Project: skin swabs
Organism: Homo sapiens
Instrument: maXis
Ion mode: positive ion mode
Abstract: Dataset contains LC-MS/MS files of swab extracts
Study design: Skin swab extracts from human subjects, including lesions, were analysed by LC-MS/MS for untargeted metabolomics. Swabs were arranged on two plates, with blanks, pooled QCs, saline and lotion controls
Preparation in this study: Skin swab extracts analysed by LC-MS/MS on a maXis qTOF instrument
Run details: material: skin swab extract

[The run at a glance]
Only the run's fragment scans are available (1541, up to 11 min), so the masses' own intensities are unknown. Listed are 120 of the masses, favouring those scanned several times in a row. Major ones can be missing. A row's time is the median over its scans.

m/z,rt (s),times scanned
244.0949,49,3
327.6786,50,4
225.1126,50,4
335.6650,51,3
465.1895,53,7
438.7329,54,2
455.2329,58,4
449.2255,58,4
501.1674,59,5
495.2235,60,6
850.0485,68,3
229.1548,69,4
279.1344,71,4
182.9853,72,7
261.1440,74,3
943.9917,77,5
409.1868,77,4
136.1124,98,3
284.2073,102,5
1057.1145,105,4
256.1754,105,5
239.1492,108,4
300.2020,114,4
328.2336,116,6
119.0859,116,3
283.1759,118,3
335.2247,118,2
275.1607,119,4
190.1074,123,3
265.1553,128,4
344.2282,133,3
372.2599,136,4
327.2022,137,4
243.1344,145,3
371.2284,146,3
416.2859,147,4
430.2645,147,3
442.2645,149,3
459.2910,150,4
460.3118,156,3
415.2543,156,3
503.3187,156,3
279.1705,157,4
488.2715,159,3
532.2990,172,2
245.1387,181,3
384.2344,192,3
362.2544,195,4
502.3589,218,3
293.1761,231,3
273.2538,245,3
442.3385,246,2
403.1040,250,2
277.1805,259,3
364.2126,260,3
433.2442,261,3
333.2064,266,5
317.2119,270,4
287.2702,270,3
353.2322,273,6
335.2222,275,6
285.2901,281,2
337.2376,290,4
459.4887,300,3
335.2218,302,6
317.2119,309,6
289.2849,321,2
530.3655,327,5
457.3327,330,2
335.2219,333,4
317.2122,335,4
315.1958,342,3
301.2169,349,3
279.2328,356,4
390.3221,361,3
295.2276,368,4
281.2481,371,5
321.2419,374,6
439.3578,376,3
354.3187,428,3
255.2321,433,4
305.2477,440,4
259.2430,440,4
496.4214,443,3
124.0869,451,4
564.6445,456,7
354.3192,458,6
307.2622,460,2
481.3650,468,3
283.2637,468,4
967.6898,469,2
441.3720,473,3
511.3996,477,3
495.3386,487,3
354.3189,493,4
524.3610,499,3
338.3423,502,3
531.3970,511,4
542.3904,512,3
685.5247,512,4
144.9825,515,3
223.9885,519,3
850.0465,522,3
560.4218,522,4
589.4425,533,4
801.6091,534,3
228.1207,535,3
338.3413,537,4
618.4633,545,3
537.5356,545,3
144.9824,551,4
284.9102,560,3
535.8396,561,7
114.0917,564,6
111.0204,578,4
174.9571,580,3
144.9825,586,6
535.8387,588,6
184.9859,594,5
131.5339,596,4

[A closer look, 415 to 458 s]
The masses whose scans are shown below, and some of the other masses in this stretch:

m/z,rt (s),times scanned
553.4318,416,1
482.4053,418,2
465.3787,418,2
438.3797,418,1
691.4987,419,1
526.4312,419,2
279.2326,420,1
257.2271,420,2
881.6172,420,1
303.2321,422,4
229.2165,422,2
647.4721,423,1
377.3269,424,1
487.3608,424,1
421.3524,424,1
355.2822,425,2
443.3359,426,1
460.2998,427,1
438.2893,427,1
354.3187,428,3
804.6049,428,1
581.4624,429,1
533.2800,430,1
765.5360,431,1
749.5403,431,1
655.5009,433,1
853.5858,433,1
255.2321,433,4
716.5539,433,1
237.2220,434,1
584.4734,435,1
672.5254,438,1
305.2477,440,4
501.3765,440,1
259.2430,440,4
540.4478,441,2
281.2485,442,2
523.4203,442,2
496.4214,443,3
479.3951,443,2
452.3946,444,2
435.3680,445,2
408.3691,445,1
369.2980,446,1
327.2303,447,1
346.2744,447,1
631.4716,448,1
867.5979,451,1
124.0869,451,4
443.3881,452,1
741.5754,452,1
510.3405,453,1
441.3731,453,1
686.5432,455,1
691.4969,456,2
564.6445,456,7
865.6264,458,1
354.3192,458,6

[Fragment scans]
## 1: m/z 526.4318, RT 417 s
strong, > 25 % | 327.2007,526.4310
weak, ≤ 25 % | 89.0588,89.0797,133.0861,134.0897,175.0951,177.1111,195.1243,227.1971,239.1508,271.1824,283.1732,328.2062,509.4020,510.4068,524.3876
Likely formula C27H56O8 ([M+NH4]+, ion C27H60NO8+).
Structure candidates for C27H56O8 [M+NH4]+, most likely first: CCCCCCCCCCCC(C)OCCOCCOCCOCCOCCOCCOCCO (in silico) 0.07 | CCCCCCCCCCCCCOCCOCCOCCOCCOCCOCCOCCO 0.07 | other 0.86
Annotated peaks: 526.4310 C27H60NO8+ (precursor) | 509.4020 C27H57O8+ | 327.2007 C14H31O8+ | 283.1732 C12H27O7+

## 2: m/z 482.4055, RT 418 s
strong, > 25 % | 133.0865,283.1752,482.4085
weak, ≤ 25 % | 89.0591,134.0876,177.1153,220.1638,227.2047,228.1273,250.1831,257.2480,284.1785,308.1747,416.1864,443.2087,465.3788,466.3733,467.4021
Likely formula C25H52O7 ([M+NH4]+, ion C25H56NO7+). Likely class: Organooxygen compounds. A better scan would help confirm this.
Structure candidates for C25H52O7 [M+NH4]+, most likely first: CCCCCCCCCCCCCOCCOCCOCCOCCOCCOCCO 0.20 | CCCCCCCCCCCC(C)OCCOCCOCCOCCOCCOCCO (in silico) 0.09 | other 0.71
Annotated peaks: 482.4085 C25H56NO7+ (precursor) | 466.3733 C24H52NO7+ | 465.3788 C25H53O7+ | 283.1752 C12H27O7+ | 257.2480 C16H33O2+ | 250.1831 C15H24NO2+

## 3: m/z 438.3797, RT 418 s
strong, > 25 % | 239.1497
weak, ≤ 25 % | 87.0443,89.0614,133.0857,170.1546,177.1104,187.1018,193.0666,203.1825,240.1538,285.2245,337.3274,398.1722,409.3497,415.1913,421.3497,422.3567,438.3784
Likely formula C23H48O6 ([M+NH4]+, ion C23H52NO6+). Likely class: Organooxygen compounds.
Structure candidates for C23H48O6 [M+NH4]+, most likely first: 2-[2-[2-[2-(2-tridecoxyethoxy)ethoxy]ethoxy]ethoxy]ethanol, CCCCCCCCCCCCCOCCOCCOCCOCCOCCO 0.16 | CCCCCCCCCCCC(C)OCCOCCOCCOCCOCCO (in silico) 0.12 | other 0.72
Annotated peaks: 438.3784 C23H52NO6+ (precursor) | 421.3497 C23H49O6+ | 239.1497 C10H23O6+ | 170.1546 C10H20NO+

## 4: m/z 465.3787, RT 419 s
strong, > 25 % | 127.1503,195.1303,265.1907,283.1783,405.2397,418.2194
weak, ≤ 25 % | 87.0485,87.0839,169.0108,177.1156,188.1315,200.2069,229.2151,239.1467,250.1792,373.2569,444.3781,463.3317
Elutes with scan 2, and the two masses fit one molecule, C25H52O7, as [M+NH4]+ there and [M+H]+ here. The ion is then C25H53O7+.

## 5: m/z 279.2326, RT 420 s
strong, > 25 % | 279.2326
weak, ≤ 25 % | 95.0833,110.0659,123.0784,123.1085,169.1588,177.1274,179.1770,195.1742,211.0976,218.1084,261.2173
Composition C18H31O2+; not identified further. A better scan would help confirm this.

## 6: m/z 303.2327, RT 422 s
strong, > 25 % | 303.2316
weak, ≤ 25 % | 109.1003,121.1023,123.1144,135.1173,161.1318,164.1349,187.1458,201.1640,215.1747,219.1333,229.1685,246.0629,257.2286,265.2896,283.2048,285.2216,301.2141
Composition C20H31O2+; not identified further.

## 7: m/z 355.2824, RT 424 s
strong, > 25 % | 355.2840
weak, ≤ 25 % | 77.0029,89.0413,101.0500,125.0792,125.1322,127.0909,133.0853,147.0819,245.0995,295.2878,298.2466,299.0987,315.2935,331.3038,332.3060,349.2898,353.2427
Best ion formula, uncertain: C21H39O4+. A better scan would help confirm this.

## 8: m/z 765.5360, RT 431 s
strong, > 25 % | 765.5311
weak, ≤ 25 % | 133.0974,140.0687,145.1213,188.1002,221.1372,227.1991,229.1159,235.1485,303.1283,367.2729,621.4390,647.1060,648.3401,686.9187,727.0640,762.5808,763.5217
Best ion formula, uncertain: C38H78NaO13+. This ion alone may not settle the call.

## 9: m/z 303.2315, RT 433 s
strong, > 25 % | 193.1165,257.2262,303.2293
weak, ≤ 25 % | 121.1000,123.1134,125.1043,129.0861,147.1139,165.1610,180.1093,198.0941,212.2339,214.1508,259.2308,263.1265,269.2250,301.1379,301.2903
Composition C20H31O2+; not identified further. Some main peaks are unassigned, so the spectrum may be mixed.

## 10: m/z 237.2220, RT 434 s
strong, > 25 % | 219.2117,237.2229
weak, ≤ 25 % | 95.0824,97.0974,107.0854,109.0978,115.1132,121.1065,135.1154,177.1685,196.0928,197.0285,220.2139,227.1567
Likely formula C16H28O ([M+H]+, ion C16H29O+).

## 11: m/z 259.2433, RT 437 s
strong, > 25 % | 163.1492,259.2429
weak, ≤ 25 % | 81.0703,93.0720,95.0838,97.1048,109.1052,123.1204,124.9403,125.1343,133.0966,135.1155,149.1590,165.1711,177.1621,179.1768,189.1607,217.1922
Best ion formula, uncertain: C19H31+.

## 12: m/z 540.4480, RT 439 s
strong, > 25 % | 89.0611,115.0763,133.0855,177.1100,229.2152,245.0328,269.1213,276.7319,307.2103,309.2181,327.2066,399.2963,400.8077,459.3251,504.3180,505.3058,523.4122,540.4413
Best ion formula, uncertain: C28H62NO8+.

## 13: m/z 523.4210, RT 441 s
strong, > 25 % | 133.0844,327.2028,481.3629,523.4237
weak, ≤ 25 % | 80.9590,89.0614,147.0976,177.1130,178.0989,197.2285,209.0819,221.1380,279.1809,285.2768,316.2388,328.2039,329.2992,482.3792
Best ion formula, uncertain: C28H59O8+.
Structure candidates for C28H58O8 [M+H]+, most likely first: CCCCCCCCCCCCCCOCCOCCOCCOCCOCCOCCOCCO 0.38 | CC(C)(C)OCCCCCCCCCCCCOCCOCCOCCOCCOCCOCCO 0.07 | CCCCCCCCOCCOCCOCCOCCOCCOCCOCCOCCCCCC 0.05 | CCCCCCCOCCOCCOCCOCCOCCOCCOCCOCCCCCCC 0.03 | other 0.47
Annotated peaks: 523.4237 C28H59O8+ (precursor) | 327.2028 C14H31O8+ | 285.2768 C18H37O2+ | 279.1809 C13H27O6+ | 197.2285 C14H29+

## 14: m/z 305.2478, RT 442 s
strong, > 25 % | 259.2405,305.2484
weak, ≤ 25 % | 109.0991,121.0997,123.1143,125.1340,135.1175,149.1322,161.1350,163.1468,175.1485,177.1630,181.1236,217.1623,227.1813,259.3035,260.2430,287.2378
Best ion formula, uncertain: C20H33O2+.
Annotated peaks: 305.2484 C20H33O2+ (precursor) | 287.2378 C20H31O+ | 259.2405 C19H31+ | 227.1813 C17H23+ | 181.1236 C11H17O2+ | 177.1630 C13H21+ | 175.1485 C13H19+ | 163.1468 C12H19+ | 149.1322 C11H17+ | 135.1175 C10H15+ | 125.1340 C9H17+ | 121.0997 C9H13+

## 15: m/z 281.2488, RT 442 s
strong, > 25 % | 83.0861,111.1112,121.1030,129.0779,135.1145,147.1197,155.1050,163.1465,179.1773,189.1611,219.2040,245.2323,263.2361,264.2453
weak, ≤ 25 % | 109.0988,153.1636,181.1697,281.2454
Best ion formula, uncertain: C18H33O2+. Some main peaks are unassigned, so the spectrum may be mixed.

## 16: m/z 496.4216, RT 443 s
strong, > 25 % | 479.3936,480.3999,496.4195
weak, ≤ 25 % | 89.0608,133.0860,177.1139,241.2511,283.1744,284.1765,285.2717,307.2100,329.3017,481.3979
Tentatively 3,6,9,12,15,18-Hexaoxadotriacontan-1-ol, CCCCCCCCCCCCCCOCCOCCOCCOCCOCCOCCO or a related isomer (C26H54O7, [M+NH4]+). Likely class: Organooxygen compounds.
Annotated peaks: 496.4195 C26H58NO7+ (precursor) | 479.3936 C26H55O7+ | 283.1744 C12H27O7+

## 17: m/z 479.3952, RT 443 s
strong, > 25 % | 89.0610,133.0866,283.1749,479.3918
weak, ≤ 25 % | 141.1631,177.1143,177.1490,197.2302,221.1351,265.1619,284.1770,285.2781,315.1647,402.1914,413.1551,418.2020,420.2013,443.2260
Appears at about the same time as scan 16, and together they fit one molecule, C26H54O7, as [M+NH4]+ there and [M+H]+ here. That would make the ion C26H55O7+.
Structure candidates for C26H54O7 [M+H]+, most likely first: 3,6,9,12,15,18-Hexaoxadotriacontan-1-ol, CCCCCCCCCCCCCCOCCOCCOCCOCCOCCOCCO 0.37 | CCCCCCCCCCOCCOCCOCCOCCOCCOCCCCCCO 0.05 | CCCCCCCCOCCOCCOCCOCCOCCOCCOCCCCCC 0.04 | other 0.54
Annotated peaks: 479.3918 C26H55O7+ (precursor) | 285.2781 C18H37O2+ | 283.1749 C12H27O7+ | 265.1619 C12H25O6+ | 177.1490 C9H21O3+ | 141.1631 C10H21+

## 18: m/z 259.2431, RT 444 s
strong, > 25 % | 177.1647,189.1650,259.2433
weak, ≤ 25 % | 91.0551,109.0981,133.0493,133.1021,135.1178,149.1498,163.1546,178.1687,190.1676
Best ion formula, uncertain: C19H31+. A better scan would help confirm this.
Annotated peaks: 259.2433 C19H31+ (precursor) | 189.1650 C14H21+ | 177.1647 C13H21+ | 135.1178 C10H15+ | 133.1021 C10H13+ | 91.0551 C7H7+

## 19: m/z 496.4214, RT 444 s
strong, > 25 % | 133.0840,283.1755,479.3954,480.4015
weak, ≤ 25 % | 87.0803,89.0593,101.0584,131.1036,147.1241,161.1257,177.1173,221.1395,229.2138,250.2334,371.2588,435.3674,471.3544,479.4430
Likely formula C26H54O7 ([M+NH4]+, ion C26H58NO7+).
Structure candidates for C26H54O7 [M+NH4]+, most likely first: 3,6,9,12,15,18-Hexaoxadotriacontan-1-ol, CCCCCCCCCCCCCCOCCOCCOCCOCCOCCOCCO 0.44 | other 0.56
Annotated peaks: 479.3954 C26H55O7+ | 435.3674 C24H51O6+ | 283.1755 C12H27O7+ | 229.2138 C14H29O2+ | 101.0584 C5H9O2+ | 87.0803 C5H11O+

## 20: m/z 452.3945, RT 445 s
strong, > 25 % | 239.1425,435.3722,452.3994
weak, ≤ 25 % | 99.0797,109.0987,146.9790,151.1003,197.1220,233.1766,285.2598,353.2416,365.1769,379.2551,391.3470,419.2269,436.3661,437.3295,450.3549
Best ion formula, uncertain: C24H54NO6+. A better scan would help confirm this.

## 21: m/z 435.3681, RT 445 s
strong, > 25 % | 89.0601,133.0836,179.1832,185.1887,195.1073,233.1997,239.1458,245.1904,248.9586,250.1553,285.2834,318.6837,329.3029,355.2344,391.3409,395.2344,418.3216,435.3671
Composition C24H51O6+; not identified further. A better scan would help confirm this. Some main peaks are unassigned, so the spectrum may be mixed.

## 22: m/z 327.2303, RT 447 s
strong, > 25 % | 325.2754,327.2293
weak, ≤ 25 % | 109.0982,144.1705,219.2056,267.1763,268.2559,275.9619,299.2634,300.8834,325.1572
Best ion formula, uncertain: C20H32NaO2+. This ion alone may not settle the call.

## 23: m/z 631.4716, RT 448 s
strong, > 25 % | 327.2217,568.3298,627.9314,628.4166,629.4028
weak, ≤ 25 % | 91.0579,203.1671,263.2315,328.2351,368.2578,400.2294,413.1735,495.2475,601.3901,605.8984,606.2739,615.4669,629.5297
Best ion formula, uncertain: C40H64NaO4+. A better scan would help confirm this. Some main peaks are unassigned, so the spectrum may be mixed.

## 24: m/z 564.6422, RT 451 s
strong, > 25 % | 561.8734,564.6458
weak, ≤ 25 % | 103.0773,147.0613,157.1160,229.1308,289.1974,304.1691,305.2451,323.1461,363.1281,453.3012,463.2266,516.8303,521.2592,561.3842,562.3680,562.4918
Fragments with one fitting formula: 103.0773 C5H11O2+.

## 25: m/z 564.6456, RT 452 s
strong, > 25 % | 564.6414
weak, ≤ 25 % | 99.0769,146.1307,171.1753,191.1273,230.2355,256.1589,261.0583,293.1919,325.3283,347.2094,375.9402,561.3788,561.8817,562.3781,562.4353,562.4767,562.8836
Fragments with one fitting formula: 146.1307 C6H16N3O+.

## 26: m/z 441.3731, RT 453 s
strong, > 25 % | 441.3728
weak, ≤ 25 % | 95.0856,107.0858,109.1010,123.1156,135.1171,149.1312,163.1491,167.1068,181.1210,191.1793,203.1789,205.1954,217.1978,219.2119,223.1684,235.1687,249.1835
Composition C30H49O2+; not identified further.
Annotated peaks: 441.3728 C30H49O2+ (precursor) | 249.1835 C16H25O2+ | 235.1687 C15H23O2+ | 223.1684 C14H23O2+ | 219.2119 C16H27+ | 217.1978 C16H25+ | 205.1954 C15H25+ | 203.1789 C15H23+ | 191.1793 C14H23+ | 181.1210 C11H17O2+ | 167.1068 C10H15O2+ | 163.1491 C12H19+ | 149.1312 C11H17+ | 135.1171 C10H15+ | 123.1156 C9H15+ | 109.1010 C8H13+ | 107.0858 C8H11+ | 95.0856 C7H11+

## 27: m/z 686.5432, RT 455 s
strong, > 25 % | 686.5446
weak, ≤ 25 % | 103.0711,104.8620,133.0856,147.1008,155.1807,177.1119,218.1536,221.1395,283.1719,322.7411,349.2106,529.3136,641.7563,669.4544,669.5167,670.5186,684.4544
Mass differences fit NH3 to 669.5167. Fragments with one fitting formula: 155.1807 C11H23+. Ranked ion formulas (unconfirmed): C39H77NO6P+, score 0.19.

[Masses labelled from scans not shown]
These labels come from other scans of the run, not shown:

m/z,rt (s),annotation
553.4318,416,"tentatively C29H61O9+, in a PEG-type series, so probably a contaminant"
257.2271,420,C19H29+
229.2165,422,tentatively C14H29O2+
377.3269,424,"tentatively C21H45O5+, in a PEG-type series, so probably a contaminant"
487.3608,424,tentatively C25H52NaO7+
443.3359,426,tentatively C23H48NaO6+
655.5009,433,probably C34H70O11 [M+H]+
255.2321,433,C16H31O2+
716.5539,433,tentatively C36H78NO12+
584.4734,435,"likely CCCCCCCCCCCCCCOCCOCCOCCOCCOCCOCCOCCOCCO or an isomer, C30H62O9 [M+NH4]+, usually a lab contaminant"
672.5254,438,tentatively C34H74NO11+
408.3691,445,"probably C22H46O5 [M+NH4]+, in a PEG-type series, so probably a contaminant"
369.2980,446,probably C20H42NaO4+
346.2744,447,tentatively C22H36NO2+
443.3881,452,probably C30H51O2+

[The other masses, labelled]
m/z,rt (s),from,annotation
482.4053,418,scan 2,probably C25H52O7 [M+NH4]+
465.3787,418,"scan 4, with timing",probably [M+H]+ of the molecule that gives 482.4053 (C25H52O7)
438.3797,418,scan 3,probably C23H48O6 [M+NH4]+
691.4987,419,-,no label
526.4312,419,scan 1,probably C27H56O8 [M+NH4]+
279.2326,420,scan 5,probably C18H31O2+
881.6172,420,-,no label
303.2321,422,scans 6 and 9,probably C20H31O2+
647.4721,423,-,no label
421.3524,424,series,"likely a PEG-type polymer or detergent, in a series with steps of C2H4O"
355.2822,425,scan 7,tentatively C21H39O4+
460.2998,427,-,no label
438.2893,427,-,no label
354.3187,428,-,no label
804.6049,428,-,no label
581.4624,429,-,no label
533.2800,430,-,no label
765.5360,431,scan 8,tentatively C38H78NaO13+
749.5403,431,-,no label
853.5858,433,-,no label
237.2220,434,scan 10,probably C16H28O [M+H]+
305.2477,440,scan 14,tentatively C20H33O2+
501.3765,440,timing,"probably [M+Na]+ of the molecule that gives 496.4214 (tentatively 3,6,9,12,15,18-Hexaoxadotriacontan-1-ol or an isomer), usually a lab contaminant"
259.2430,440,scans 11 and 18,tentatively C19H31+
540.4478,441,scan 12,"tentatively C28H62NO8+, in a PEG-type series, so probably a contaminant"
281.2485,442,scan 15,tentatively C18H33O2+ (the spectrum may be mixed)
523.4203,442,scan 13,"tentatively C28H59O8+, in a PEG-type series, so probably a contaminant"
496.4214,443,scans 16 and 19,"tentatively 3,6,9,12,15,18-Hexaoxadotriacontan-1-ol or an isomer, C26H54O7 [M+NH4]+, usually a lab contaminant"
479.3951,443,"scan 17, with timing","probably [M+H]+ of the molecule that gives 496.4214 (tentatively 3,6,9,12,15,18-Hexaoxadotriacontan-1-ol or an isomer), usually a lab contaminant"
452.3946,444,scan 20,"tentatively C24H54NO6+, in a PEG-type series, so probably a contaminant"
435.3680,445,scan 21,"probably C24H51O6+ (the spectrum may be mixed), in a PEG-type series, so probably a contaminant"
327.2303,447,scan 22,tentatively C20H32NaO2+
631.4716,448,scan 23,tentatively C40H64NaO4+ (the spectrum may be mixed)
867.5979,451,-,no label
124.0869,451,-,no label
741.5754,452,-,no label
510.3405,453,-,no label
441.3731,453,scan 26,C30H49O2+
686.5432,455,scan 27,no label
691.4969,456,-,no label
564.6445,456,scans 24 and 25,no label
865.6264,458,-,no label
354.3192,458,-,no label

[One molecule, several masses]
- At 418 s, 2 masses probably come from one molecule, C25H52O7: 482.4053 [M+NH4]+ and 465.3787 [M+H]+.
- At 443 s, 3 masses probably come from one molecule, tentatively 3,6,9,12,15,18-Hexaoxadotriacontan-1-ol or an isomer (C26H54O7), usually a lab contaminant: 496.4214 [M+NH4]+, 479.3951 [M+H]+ and 501.3765 [M+Na]+.